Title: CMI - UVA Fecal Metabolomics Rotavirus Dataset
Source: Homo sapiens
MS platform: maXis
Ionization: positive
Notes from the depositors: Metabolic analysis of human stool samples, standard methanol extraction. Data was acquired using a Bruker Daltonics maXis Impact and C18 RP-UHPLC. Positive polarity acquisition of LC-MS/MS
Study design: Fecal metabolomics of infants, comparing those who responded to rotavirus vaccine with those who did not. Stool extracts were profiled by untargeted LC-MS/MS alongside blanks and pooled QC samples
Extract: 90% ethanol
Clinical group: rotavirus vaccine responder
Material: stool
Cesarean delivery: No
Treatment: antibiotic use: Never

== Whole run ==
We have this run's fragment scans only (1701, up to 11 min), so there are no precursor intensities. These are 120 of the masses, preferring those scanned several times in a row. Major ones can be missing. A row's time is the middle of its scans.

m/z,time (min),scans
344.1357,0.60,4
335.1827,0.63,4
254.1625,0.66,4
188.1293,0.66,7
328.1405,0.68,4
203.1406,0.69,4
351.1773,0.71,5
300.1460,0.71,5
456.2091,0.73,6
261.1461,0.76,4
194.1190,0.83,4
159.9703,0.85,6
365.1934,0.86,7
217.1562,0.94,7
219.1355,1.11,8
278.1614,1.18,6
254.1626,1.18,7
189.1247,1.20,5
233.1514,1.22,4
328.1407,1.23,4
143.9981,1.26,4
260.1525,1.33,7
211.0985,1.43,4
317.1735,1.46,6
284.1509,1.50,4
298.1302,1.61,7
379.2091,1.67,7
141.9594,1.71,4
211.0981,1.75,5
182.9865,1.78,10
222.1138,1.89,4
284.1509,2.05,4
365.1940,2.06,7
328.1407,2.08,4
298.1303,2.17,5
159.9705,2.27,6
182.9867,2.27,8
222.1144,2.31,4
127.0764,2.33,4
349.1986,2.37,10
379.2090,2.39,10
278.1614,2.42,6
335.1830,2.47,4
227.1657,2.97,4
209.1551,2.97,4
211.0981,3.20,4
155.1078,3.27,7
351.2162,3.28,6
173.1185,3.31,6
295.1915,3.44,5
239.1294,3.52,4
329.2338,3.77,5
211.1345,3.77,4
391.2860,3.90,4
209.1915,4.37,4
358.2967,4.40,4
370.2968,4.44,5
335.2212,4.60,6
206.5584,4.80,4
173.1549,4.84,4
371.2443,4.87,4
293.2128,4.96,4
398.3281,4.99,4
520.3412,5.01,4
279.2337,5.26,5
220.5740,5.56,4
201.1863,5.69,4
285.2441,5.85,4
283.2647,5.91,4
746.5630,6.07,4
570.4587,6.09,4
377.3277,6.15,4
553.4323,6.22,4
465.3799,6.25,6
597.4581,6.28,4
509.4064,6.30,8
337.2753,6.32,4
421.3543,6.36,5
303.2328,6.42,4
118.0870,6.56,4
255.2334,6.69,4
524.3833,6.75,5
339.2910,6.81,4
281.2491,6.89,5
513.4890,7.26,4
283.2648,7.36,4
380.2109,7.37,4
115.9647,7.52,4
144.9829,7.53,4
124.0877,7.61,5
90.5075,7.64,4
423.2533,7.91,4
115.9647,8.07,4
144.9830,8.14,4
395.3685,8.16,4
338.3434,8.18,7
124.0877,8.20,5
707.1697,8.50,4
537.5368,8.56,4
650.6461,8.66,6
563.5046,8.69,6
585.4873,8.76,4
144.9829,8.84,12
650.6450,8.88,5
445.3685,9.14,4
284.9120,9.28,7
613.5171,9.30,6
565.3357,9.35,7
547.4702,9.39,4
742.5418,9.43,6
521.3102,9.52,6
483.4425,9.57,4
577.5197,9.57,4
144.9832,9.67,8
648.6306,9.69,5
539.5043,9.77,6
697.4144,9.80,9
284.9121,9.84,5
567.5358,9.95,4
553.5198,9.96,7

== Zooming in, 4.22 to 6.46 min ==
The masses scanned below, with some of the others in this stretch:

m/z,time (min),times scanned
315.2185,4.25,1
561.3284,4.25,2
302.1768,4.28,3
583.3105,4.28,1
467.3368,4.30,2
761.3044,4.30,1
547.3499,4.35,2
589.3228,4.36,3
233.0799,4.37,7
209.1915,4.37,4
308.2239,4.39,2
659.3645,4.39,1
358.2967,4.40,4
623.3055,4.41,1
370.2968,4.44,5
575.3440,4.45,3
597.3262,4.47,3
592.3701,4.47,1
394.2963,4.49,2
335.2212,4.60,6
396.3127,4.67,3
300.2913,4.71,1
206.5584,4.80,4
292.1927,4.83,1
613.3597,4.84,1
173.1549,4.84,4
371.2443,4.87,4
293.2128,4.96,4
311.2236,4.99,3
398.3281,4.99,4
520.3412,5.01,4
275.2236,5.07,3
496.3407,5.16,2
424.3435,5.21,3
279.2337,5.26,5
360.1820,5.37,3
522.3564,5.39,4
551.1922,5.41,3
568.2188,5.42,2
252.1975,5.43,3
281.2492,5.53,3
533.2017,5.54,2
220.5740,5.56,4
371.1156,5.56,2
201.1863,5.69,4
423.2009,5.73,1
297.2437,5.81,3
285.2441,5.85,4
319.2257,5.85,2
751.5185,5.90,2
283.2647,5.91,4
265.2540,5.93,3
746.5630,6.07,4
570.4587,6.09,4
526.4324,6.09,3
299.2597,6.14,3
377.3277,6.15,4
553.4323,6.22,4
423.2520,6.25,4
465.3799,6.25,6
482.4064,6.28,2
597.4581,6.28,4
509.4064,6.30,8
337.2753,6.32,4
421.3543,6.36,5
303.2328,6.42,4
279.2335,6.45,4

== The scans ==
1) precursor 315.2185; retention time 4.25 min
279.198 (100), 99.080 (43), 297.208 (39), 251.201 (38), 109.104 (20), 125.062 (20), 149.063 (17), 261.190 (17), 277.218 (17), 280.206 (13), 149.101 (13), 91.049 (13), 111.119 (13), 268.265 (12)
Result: Ion formula probably C17H31O5+.

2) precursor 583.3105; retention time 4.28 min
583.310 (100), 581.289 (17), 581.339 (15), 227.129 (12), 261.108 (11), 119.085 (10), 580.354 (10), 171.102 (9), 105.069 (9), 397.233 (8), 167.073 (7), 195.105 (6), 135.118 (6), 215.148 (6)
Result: Ion formula probably C28H48NaO11+. This ion alone may not settle the call.

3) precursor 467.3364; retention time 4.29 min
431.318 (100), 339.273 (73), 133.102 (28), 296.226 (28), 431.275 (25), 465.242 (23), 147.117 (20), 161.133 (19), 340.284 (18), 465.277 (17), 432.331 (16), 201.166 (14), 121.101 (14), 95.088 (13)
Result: Ion formula C27H47O6+; adduct and structure open. A better scan would help confirm this.

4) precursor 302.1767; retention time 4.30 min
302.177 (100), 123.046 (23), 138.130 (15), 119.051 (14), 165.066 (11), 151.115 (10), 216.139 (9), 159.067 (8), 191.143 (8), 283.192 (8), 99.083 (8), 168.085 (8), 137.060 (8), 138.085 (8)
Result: Ion formula probably C18H24NO3+.

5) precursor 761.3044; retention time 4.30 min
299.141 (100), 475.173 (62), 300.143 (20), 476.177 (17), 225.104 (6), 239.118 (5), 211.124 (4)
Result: [M+H]+ of C39H44N4O12; a weak lead is Bilirubin glucuronide, C=CC1=C(C)C(=Cc2[nH]c(Cc3[nH]c(C=C4NC(=O)C(C)=C4C=C)c(C)c3CCC(=O)O)c(CCC(=O)OC3OC(C(=O)O)C(O)C(O)C3O)c2C)NC1=O or something close to it. (p = 0.52). Class: Tetrapyrroles and derivatives.
Assigned peaks: 475.173: C23H27N2O9+; 299.141: C17H19N2O3+; 239.118: C15H15N2O+; 225.104: C14H13N2O+; 211.124: C14H15N2+
Candidates for C39H44N4O12 [M+H]+, with the chance of each: Bilirubin glucuronide, C=CC1=C(C)C(=Cc2[nH]c(Cc3[nH]c(C=C4NC(=O)C(C)=C4C=C)c(C)c3CCC(=O)O)c(CCC(=O)OC3OC(C(=O)O)C(O)C(O)C3O)c2C)NC1=O 0.23; mono(glucosyluronic acid)bilirubin, C=CC1=C(C)C(=Cc2[nH]c(Cc3[nH]c(C=C4NC(=O)C(C)=C4C=C)c(C)c3CCC(=O)OC3OC(C(=O)O)C(O)C(O)C3O)c(CCC(=O)O)c2C)NC1=O 0.21; C=CC1=C(C)C(=Cc2[nH]c(Cc3[nH]c(C=C4NC(=O)C(C)=C4C=C)c(C)c3CCC(=O)O)c(CCC(=O)OC3C(O)C(O)OC(C(=O)O)C3O)c2C)NC1=O 0.03; C=CC1=C(C)C(=Cc2[nH]c(Cc3[nH]c(C=C4NC(=O)C(C)=C4C=C)c(C)c3CCC(=O)O)c(CCC(=O)OC3C(O)OC(C(=O)O)C(O)C3O)c2C)NC1=O 0.03; something else 0.50

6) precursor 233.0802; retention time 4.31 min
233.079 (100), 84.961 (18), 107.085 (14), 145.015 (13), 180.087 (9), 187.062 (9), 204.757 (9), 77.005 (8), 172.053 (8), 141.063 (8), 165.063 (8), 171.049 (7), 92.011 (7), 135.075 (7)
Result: Ion formula probably C11H14NaO4+. A better scan would help confirm this.

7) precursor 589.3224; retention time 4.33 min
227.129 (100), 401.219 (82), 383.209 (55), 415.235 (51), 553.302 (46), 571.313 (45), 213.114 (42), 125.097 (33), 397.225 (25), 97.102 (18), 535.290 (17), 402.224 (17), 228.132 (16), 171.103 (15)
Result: Ion formula probably C29H49O12+.
Assigned peaks: 571.313: C29H47O11+ (loss of H2O); 553.302: C29H45O10+ (loss of 2 H2O); 415.235: C21H35O8+; 401.219: C20H33O8+; 397.225: C21H33O7+; 383.209: C20H31O7+; 227.129: C12H19O4+; 213.114: C11H17O4+; 171.103: C9H15O3+; 125.097: C8H13O+; 97.102: C7H13+

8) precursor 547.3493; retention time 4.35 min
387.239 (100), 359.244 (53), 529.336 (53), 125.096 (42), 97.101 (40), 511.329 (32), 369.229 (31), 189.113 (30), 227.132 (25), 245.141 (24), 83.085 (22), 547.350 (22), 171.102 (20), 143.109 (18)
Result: Ion formula probably C28H51O10+.
Assigned peaks: 547.350: C28H51O10+ (precursor); 511.329: C28H47O8+ (loss of 2 H2O); 387.239: C20H35O7+; 369.229: C20H33O6+; 359.244: C19H35O6+; 245.141: C12H21O5+; 189.113: C9H17O4+; 171.102: C9H15O3+; 125.096: C8H13O+; 97.101: C7H13+

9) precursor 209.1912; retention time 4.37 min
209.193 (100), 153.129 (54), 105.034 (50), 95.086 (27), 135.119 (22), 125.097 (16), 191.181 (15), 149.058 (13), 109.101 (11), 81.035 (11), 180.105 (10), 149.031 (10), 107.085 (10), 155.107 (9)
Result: Formula candidates: C14H25O+ 0.95. If C14H25O+: fragments: 191.181 C14H23+, 153.129 C10H17O+, 125.097 C8H13O+, 109.101 C8H13+, 95.086 C7H11+, 81.035 C5H5O+. Precursor loses H2O to 191.181, C4H8 to 153.129.

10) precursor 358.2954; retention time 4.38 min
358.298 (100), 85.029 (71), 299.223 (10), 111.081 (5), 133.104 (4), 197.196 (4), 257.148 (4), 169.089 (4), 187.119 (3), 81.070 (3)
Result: Ion formula C20H40NO4+; adduct and structure open. A better scan would help confirm this. (p = 0.97).
Assigned peaks: 358.298: C20H40NO4+ (precursor); 299.223: C17H31O4+ (loss of C3H9N); 111.081: C7H11O+; 85.029: C4H5O2+; 81.070: C6H9+

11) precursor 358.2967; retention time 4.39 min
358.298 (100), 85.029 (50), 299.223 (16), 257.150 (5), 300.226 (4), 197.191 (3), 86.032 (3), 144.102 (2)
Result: CAR 13:0, C20H39NO4, [M+H]+; acylcarnitine by its class-specific fragments.
Assigned peaks: 358.298: C20H40NO4+ (precursor); 299.223: C17H31O4+ (loss of C3H9N); 197.191: C13H25O+; 144.102: C7H14NO2+; 85.029: C4H5O2+

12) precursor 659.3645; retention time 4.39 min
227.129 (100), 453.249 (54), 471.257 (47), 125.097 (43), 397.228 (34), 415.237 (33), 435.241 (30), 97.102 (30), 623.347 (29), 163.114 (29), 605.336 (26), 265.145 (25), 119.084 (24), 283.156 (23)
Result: Ion formula probably C33H55O13+. A better scan would help confirm this. (p = 0.69).
Assigned peaks: 623.347: C33H51O11+ (loss of 2 H2O); 605.336: C33H49O10+ (loss of 3 H2O); 435.241: C24H35O7+; 415.237: C21H35O8+; 283.156: C15H23O5+; 265.145: C15H21O4+; 227.129: C12H19O4+; 163.114: C11H15O+; 125.097: C8H13O+; 97.102: C7H13+

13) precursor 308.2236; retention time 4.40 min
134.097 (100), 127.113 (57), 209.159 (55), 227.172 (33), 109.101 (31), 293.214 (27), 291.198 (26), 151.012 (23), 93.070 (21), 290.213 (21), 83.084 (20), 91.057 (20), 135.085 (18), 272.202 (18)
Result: Ion formula C18H30NO3+; adduct and structure open.

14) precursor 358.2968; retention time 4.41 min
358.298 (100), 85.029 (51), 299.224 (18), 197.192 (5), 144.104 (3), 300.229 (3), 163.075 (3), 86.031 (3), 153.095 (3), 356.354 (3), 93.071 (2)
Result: CAR 13:0, C20H39NO4, [M+H]+; acylcarnitine by its class-specific fragments.
Assigned peaks: 358.298: C20H40NO4+ (precursor); 299.224: C17H31O4+ (loss of C3H9N); 197.192: C13H25O+; 144.104: C7H14NO2+; 93.071: C7H9+; 85.029: C4H5O2+

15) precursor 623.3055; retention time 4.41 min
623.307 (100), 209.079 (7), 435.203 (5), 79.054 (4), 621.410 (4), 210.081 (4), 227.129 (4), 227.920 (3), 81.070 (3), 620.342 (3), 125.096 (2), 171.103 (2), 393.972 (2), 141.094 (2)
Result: Ion formula probably C30H48NaO12+. This ion alone may not settle the call.

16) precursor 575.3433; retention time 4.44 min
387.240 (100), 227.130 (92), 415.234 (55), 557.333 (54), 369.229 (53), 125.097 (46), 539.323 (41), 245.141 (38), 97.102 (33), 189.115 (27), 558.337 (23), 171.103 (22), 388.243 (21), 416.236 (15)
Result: Ion formula probably C29H51O11+.
Assigned peaks: 557.333: C29H49O10+ (loss of H2O); 539.323: C29H47O9+ (loss of 2 H2O); 415.234: C21H35O8+; 387.240: C20H35O7+; 369.229: C20H33O6+; 245.141: C12H21O5+; 227.130: C12H19O4+; 171.103: C9H15O3+; 125.097: C8H13O+; 97.102: C7H13+

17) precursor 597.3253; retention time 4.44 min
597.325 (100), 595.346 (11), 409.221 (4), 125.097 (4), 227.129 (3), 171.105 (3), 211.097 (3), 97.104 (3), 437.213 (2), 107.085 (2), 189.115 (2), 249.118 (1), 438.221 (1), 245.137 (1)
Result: Fragments with one fitting formula: 125.097 C8H13O+.

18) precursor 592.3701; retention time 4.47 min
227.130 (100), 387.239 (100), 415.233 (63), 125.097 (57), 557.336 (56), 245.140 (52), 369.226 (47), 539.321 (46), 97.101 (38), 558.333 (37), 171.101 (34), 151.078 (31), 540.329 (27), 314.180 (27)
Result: Ion formula C29H54NO11+; adduct and structure open. A better scan would help confirm this.

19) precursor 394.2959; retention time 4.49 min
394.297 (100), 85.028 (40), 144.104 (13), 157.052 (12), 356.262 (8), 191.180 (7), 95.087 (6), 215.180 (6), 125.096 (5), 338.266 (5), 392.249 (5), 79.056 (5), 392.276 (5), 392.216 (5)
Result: Ion formula probably C23H40NO4+. A better scan would help confirm this. (p = 0.86).
Assigned peaks: 394.297: C23H40NO4+ (precursor); 215.180: C16H23+; 191.180: C14H23+; 157.052: C10H7NO+•; 125.096: C8H13O+; 95.087: C7H11+; 85.028: C4H5O2+; 79.056: C6H7+

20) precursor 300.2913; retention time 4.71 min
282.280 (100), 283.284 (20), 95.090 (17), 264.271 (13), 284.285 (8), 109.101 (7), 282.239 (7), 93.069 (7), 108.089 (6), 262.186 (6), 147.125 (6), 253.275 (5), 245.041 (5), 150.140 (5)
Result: Ion formula C18H38NO2+; adduct and structure open. (p = 1.00).
Assigned peaks: 282.280: C18H36NO+ (loss of H2O); 264.271: C18H34N+ (loss of 2 H2O); 109.101: C8H13+

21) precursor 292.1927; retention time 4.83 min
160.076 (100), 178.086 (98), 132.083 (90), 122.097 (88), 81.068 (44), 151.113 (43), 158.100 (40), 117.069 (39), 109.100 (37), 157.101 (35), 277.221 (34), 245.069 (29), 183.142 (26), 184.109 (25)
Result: Fragments with one fitting formula: 122.097 C8H12N+.

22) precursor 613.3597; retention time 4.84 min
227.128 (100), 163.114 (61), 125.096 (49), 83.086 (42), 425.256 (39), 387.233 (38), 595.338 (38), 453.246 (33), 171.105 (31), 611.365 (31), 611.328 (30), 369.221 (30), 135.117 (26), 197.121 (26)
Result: Fragments with one fitting formula: 83.086 C6H11+.

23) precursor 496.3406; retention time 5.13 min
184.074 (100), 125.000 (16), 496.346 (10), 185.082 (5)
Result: Ion formula C24H51NO7P+; adduct and structure open. (p = 0.96). Class: Glycerophospholipids. A better scan would help confirm this.
Assigned peaks: 496.346: C24H51NO7P+ (precursor); 185.082: C9H13O4+; 184.074: C5H15NO4P+; 125.000: C2H6O4P+

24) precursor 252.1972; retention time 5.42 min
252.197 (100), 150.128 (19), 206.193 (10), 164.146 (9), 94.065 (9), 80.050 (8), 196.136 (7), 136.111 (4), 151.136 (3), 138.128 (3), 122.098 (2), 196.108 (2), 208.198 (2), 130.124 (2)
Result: Ion formula C15H26NO2+; adduct and structure open. (p = 0.98).
Assigned peaks: 252.197: C15H26NO2+ (precursor); 150.128: C10H16N+; 138.128: C9H16N+; 130.124: C7H16NO+; 94.065: C6H8N+; 80.050: C5H6N+

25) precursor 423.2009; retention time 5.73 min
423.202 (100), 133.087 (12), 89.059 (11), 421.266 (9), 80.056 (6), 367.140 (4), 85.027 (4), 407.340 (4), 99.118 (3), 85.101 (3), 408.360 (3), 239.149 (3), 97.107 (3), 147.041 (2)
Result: Ion formula probably C20H32NaO8+.

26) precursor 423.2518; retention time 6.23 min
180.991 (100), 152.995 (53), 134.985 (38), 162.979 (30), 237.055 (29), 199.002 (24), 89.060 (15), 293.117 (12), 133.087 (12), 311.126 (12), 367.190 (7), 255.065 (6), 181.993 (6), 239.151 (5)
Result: C20H40O7P+; most likely C20H39O7P as [M+H]+. No structure assigned. (p = 0.99).
Assigned peaks: 367.190: C16H32O7P+ (loss of C4H8); 311.126: C12H24O7P+; 293.117: C12H22O6P+; 255.065: C8H16O7P+; 199.002: C4H8O7P+; 180.991: C4H6O6P+; 162.979: C4H4O5P+; 152.995: C3H6O5P+; 134.985: C3H4O4P+; 133.087: C6H13O3+; 89.060: C4H9O2+
Candidates for C20H39O7P [M+H]+, with the chance of each: dibutyl 2-dibutoxyphosphorylbutanedioate, CCCCOC(=O)CC(C(=O)OCCCC)P(=O)(OCCCC)OCCCC 0.34; (1,4-dioctoxy-1,4-dioxobutan-2-yl)phosphonic acid, CCCCCCCCOC(=O)CC(C(=O)OCCCCCCCC)P(=O)(O)O 0.07; something else 0.59

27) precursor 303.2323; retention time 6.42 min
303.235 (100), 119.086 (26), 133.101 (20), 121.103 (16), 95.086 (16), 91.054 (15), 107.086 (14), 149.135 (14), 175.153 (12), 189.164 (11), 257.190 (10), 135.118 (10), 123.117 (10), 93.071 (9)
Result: Ion formula C20H31O2+; adduct and structure open.

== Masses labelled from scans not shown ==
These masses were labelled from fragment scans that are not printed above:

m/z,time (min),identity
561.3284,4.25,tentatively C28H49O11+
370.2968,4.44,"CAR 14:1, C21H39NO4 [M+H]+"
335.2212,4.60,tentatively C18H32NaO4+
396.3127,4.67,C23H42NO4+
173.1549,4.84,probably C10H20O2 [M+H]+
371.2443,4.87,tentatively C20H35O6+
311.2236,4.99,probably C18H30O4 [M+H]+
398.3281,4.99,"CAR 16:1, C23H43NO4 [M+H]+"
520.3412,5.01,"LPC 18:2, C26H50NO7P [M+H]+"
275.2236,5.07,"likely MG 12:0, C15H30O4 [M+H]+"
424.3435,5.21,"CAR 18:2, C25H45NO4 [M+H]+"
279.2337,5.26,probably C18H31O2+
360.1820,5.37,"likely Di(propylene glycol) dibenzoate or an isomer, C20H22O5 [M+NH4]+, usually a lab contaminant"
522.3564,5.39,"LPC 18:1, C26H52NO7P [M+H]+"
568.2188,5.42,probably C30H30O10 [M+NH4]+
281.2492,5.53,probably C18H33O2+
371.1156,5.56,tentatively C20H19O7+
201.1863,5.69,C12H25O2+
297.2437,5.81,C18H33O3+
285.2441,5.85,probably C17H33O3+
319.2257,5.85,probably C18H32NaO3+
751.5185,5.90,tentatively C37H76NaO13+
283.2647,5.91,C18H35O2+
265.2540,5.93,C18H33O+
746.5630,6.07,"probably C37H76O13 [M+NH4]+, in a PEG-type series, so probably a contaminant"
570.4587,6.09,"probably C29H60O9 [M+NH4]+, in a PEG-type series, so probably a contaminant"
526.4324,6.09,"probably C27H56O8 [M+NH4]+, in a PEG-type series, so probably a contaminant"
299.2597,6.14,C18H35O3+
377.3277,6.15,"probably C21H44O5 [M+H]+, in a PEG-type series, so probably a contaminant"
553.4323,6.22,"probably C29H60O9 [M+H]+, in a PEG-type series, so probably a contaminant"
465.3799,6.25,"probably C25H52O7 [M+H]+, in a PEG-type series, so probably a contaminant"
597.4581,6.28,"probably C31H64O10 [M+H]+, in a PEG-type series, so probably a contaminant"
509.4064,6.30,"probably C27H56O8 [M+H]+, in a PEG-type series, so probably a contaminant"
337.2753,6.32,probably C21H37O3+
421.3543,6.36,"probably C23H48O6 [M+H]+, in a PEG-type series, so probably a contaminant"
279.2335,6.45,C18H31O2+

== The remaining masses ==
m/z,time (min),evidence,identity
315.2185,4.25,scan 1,tentatively C17H31O5+
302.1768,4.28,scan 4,tentatively C18H24NO3+
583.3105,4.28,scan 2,tentatively C28H48NaO11+
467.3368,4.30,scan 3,probably C27H47O6+
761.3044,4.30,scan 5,"tentatively Bilirubin glucuronide or an isomer, C39H44N4O12 [M+H]+"
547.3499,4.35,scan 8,tentatively C28H51O10+
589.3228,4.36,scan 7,tentatively C29H49O12+
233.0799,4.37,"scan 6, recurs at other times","tentatively C11H14NaO4+ (perhaps background, or a peak's tail)"
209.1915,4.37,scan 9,unassigned
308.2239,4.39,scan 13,probably C18H30NO3+
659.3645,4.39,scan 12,tentatively C33H55O13+
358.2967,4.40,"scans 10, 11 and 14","CAR 13:0, C20H39NO4 [M+H]+"
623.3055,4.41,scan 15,tentatively C30H48NaO12+
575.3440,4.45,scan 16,tentatively C29H51O11+
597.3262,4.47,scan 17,unassigned
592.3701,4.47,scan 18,probably C29H54NO11+
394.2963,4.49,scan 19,tentatively C23H40NO4+
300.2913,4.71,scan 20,C18H38NO2+
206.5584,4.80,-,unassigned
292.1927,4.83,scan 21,unassigned
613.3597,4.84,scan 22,unassigned
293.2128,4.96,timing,probably [M+H-H2O]+ of the molecule that gives 311.2236 (C18H30O4)
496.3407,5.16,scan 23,probably C24H51NO7P+
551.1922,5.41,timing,probably [M+H]+ of the molecule that gives 568.2188 (C30H30O10)
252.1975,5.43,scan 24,C15H26NO2+
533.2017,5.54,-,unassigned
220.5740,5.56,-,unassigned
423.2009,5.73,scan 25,tentatively C20H32NaO8+
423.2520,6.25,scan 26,probably C20H39O7P [M+H]+
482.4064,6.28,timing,"probably [M+NH4]+ of the molecule that gives 465.3799 (C25H52O7), in a PEG-type series, so probably a contaminant"
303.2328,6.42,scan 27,probably C20H31O2+

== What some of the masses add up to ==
- At 4.99 min, 2 masses probably come from one molecule, C18H30O4: 311.2236 [M+H]+ and 293.2128 [M+H-H2O]+.
- At 5.42 min, 2 masses probably come from one molecule, C30H30O10: 568.2188 [M+NH4]+ and 551.1922 [M+H]+.
- At 6.25 min, 2 masses probably come from one molecule, C25H52O7, in a PEG-type series, so probably a contaminant: 465.3799 [M+H]+ and 482.4064 [M+NH4]+.